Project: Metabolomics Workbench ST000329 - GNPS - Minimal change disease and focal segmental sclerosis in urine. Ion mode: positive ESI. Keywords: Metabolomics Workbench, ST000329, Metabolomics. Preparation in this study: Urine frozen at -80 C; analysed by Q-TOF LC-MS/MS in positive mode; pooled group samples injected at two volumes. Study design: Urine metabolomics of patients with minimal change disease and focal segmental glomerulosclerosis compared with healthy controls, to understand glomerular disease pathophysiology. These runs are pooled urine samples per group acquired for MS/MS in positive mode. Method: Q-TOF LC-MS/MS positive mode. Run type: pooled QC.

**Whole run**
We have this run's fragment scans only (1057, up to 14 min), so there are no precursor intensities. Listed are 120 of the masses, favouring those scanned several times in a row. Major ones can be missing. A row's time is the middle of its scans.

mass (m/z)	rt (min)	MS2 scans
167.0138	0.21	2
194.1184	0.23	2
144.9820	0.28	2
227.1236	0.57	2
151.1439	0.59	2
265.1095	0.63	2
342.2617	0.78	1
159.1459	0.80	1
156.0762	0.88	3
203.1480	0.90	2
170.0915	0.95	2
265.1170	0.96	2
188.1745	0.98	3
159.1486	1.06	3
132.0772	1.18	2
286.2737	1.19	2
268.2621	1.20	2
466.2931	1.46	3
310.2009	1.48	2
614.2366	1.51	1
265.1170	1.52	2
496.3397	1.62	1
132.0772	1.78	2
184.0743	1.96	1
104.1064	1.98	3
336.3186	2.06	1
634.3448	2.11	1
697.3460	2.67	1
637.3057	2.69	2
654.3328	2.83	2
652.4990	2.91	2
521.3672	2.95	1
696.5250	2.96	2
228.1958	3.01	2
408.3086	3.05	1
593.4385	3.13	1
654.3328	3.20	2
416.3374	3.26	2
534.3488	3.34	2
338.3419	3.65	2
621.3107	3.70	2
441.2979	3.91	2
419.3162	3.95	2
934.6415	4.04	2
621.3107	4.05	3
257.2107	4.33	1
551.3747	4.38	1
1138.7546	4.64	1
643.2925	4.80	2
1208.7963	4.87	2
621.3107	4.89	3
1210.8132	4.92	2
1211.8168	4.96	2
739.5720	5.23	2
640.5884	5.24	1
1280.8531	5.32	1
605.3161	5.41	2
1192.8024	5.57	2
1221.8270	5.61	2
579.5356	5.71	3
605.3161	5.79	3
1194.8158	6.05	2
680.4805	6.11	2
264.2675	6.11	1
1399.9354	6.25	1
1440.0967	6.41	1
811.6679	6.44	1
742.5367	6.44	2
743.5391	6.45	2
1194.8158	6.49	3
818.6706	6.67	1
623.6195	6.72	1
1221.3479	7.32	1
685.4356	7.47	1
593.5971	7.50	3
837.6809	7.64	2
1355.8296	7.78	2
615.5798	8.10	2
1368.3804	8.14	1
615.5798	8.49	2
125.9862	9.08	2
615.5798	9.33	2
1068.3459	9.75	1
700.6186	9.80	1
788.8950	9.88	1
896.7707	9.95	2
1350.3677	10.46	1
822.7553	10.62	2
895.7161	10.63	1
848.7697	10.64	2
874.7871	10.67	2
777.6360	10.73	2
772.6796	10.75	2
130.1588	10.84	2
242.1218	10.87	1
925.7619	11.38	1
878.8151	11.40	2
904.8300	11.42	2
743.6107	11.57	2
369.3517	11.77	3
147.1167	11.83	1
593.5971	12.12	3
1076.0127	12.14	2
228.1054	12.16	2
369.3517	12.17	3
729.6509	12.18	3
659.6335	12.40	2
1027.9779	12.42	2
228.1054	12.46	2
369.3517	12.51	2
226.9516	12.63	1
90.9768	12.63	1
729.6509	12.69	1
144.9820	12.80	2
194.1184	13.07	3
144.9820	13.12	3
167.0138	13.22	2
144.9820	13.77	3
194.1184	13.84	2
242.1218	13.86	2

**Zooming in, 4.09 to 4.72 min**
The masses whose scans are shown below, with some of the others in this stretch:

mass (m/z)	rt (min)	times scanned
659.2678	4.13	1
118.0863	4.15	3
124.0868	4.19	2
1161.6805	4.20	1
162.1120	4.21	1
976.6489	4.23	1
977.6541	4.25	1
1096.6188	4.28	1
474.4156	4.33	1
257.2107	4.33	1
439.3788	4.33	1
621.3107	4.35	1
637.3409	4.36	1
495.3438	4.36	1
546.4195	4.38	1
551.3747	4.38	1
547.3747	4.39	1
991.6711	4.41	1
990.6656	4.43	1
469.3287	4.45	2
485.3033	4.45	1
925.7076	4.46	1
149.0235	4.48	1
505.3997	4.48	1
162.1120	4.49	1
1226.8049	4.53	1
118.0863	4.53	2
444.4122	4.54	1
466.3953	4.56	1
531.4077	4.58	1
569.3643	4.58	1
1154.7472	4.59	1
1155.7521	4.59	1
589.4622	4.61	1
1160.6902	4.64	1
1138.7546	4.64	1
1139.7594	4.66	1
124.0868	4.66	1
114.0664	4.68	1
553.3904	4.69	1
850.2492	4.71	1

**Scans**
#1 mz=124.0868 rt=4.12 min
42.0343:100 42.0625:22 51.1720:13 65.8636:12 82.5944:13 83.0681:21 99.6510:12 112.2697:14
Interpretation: Ion C6H10N3+, likely [M+H]+ of C6H9N3; structure open. Some main peaks are unassigned, so the spectrum may be mixed.

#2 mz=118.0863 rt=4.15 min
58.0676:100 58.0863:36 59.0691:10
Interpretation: Composition C5H12NO2+; not identified further. Some main peaks are unassigned, so the spectrum may be mixed.

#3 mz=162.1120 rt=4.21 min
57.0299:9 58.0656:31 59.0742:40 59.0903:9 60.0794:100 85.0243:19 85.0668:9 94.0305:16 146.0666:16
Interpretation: Composition C7H16NO3+; not identified further. Estimated probability 1.00.
Assigned peaks:
- 60.0794 = C3H10N+
- 58.0656 = C3H8N+

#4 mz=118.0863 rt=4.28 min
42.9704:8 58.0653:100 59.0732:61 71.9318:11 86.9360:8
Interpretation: Composition C5H12NO2+; not identified further. Estimated probability 1.00. Likely class: Carboxylic acids and derivatives.
Assigned peaks:
- 58.0653 = C3H8N+ (loss of C2H4O2)

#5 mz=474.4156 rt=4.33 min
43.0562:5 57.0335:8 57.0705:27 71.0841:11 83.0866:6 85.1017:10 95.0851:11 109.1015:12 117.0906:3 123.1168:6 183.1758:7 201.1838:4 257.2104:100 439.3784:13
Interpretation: Level 3: DG 12:0_12:0 | C27H52O5 | [M+NH4]+.
Assigned peaks:
- 439.3784 = C27H51O4+ (loss of H2O + NH3)
- 257.2104 = C15H29O3+
- 201.1838 = C12H25O2+
- 123.1168 = C9H15+
- 109.1015 = C8H13+
- 95.0851 = C7H11+
- 85.1017 = C6H13+
- 71.0841 = C5H11+
- 57.0705 = C4H9+
- 57.0335 = C3H5O+

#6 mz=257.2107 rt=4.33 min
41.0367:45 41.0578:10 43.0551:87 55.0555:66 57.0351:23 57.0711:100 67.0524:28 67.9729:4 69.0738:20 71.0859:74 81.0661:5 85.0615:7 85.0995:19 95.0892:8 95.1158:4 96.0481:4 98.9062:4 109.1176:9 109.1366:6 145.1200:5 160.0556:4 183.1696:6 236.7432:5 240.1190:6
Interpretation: Composition C15H29O3+; not identified further. A better scan would help confirm this.

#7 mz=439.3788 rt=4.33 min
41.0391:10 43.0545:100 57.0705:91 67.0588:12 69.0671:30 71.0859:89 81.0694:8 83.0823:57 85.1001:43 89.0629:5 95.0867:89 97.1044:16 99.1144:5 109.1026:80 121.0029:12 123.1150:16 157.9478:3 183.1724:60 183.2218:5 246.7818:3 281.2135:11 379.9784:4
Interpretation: Comes out with scan 5, and the two masses fit one molecule, C27H52O5, as [M+NH4]+ there and [M+H-H2O]+ here. So this ion is probably C27H51O4+.
Assigned peaks:
- 183.1724 = C12H23O+
- 123.1150 = C9H15+
- 85.1001 = C6H13+
- 81.0694 = C6H9+
- 71.0859 = C5H11+
- 57.0705 = C4H9+
- 43.0545 = C3H7+
- 41.0391 = C3H5+

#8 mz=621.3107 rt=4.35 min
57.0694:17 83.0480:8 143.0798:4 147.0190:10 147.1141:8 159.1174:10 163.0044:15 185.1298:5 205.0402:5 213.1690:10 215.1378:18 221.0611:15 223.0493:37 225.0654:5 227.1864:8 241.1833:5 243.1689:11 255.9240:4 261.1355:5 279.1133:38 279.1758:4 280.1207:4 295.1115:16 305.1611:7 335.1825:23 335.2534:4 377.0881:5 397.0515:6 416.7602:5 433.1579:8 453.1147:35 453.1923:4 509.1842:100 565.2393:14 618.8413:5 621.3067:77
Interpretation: Ion C33H51O7P2+, likely [M+H]+ of C33H50O7P2; structure open. Estimated probability 0.90. Likely class: Benzene and substituted derivatives.
Assigned peaks:
- 621.3067 = precursor
- 509.1842 = C25H35O7P2+
- 377.0881 = C15H23O7P2+
- 305.1611 = C11H31O5P2+
- 295.1115 = C22H15O+
- 261.1355 = C9H27O4P2+
- 225.0654 = C11H14O3P+
- 159.1174 = C12H15+
- 147.0190 = C5H8O3P+
- 83.0480 = C5H7O+
- 57.0694 = C4H9+

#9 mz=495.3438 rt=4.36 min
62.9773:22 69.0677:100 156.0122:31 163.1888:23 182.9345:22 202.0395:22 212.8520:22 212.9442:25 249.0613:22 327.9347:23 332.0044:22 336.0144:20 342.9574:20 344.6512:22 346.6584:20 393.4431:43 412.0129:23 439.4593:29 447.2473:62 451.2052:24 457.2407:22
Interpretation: Appears at about the same time as scan 5, and together they fit one molecule, C27H52O5, as [M+NH4]+ there and [M+K]+ here. The ion is then C27H52KO5+.

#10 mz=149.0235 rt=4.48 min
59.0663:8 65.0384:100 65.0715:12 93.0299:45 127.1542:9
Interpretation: Composition C8H5O3+; not identified further. Estimated probability 1.00.
Assigned peaks:
- 65.0384 = C5H5+ (loss of C3O3)

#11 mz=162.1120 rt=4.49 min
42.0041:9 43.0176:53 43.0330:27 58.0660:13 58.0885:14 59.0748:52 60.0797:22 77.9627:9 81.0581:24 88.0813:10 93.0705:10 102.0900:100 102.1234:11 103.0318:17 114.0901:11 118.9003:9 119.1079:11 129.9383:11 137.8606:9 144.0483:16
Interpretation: Composition C7H16NO3+; not identified further. Estimated probability 0.99.
Assigned peaks:
- 114.0901 = C6H12NO+ (loss of CH4O2)
- 102.0900 = C5H12NO+ (loss of C2H4O2)
- 58.0660 = C3H8N+
- 43.0176 = C2H3O+

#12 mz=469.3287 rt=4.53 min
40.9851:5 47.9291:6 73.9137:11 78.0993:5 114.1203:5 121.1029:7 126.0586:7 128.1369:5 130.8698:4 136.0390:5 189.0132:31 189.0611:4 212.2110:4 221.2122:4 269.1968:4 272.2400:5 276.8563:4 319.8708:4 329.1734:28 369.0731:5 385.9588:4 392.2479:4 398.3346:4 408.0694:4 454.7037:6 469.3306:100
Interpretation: Best ion formula, uncertain: C28H46NaO4+.

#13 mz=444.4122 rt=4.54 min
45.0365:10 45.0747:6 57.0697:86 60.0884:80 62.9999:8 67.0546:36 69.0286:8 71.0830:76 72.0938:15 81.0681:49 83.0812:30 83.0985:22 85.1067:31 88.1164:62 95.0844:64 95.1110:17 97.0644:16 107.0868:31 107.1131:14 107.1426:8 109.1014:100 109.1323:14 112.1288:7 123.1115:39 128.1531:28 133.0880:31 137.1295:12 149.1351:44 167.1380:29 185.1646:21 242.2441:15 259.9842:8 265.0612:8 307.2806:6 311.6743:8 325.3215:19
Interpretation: By mass alone: 109.1014 C8H13+, 67.0546 C5H7+, 57.0697 C4H9+.

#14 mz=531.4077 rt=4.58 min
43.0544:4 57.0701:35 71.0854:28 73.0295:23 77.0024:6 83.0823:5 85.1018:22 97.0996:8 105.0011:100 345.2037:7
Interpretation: [M+H]+ of C30H58O5S; probably CCCCCCCCCCCCOC(=O)CCSCCC(=O)OCCCCCCC(O)CCCCC or a near isomer. Estimated probability 0.85. Likely class: Carboxylic acids and derivatives.
Assigned peaks:
- 105.0011 = C3H5O2S+
- 97.0996 = C7H13+
- 85.1018 = C6H13+
- 71.0854 = C5H11+
- 57.0701 = C4H9+
- 43.0544 = C3H7+

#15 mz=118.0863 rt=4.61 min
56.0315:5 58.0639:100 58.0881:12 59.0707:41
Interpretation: Composition C5H12NO2+; not identified further. Estimated probability 1.00.
Assigned peaks:
- 58.0639 = C3H8N+ (loss of C2H4O2)

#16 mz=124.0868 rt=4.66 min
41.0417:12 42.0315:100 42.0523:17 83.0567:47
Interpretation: Best ion formula, uncertain: C6H10N3+. Some main peaks are unassigned, so the spectrum may be mixed.

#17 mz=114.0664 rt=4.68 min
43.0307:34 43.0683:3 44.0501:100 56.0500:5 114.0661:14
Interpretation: Tentatively Creatinine, CN1CC(=O)NC1=N or a related isomer (C4H7N3O, [M+H]+). Estimated probability 0.58.
Chance of each structure for C4H7N3O [M+H]+:
- 0.27 Creatinine, CN1CC(=O)NC1=N
- 0.08 Cc1[nH]c(N)nc1O (in silico)
- 0.65 none of these
Assigned peaks:
- 114.0661 = precursor
- 56.0500 = C3H6N+ (loss of CH2N2O)
- 44.0501 = C2H6N+ (loss of C2H2N2O)

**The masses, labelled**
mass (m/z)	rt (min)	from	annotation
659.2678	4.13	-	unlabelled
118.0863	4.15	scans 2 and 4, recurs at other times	probably C5H12NO2+ (the spectrum may be mixed) (perhaps background, or a peak's tail)
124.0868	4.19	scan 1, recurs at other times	probably C6H9N3 [M+H]+ (the spectrum may be mixed) (perhaps background, or a peak's tail)
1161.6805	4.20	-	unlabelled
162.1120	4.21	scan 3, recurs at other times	C7H16NO3+ (perhaps background, or a peak's tail)
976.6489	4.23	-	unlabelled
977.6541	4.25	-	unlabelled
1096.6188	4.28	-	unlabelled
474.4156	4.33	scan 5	DG 12:0_12:0, C27H52O5 [M+NH4]+
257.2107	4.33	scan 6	probably C15H29O3+
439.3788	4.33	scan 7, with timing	probably [M+H-H2O]+ of the molecule that gives 474.4156 (DG 12:0_12:0)
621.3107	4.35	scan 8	probably C33H50O7P2 [M+H]+
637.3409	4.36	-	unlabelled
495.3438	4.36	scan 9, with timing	probably [M+K]+ of the molecule that gives 474.4156 (DG 12:0_12:0)
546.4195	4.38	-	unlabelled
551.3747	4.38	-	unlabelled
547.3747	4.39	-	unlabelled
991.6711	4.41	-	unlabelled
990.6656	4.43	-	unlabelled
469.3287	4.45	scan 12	tentatively C28H46NaO4+
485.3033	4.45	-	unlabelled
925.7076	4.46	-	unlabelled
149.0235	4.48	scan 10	C8H5O3+
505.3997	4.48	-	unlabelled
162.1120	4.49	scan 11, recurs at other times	C7H16NO3+ (perhaps background, or a peak's tail)
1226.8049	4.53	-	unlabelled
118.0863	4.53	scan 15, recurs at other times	C5H12NO2+ (perhaps background, or a peak's tail)
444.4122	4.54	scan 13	unlabelled
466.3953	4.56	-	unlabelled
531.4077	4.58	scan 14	likely CCCCCCCCCCCCOC(=O)CCSCCC(=O)OCCCCCCC(O)CCCCC or an isomer, C30H58O5S [M+H]+, usually a lab contaminant
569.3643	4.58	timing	probably [M+K]+ of the molecule that gives 531.4077 (likely CCCCCCCCCCCCOC(=O)CCSCCC(=O)OCCCCCCC(O)CCCCC or an isomer), usually a lab contaminant
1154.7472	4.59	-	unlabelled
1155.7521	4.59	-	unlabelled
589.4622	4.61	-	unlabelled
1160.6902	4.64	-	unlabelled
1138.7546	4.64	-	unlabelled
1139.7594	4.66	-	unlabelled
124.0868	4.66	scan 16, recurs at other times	tentatively C6H10N3+ (the spectrum may be mixed) (perhaps background, or a peak's tail)
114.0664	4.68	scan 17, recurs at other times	tentatively Creatinine or an isomer, C4H7N3O [M+H]+ (perhaps background, or a peak's tail)
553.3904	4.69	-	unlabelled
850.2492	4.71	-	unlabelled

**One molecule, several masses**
- At 4.33 min, 3 masses probably come from one molecule, DG 12:0_12:0 (C27H52O5): 474.4156 [M+NH4]+, 495.3438 [M+K]+ and 439.3788 [M+H-H2O]+.
- At 4.58 min, 2 masses probably come from one molecule, likely CCCCCCCCCCCCOC(=O)CCSCCC(=O)OCCCCCCC(O)CCCCC or an isomer (C30H58O5S), usually a lab contaminant: 531.4077 [M+H]+ and 569.3643 [M+K]+.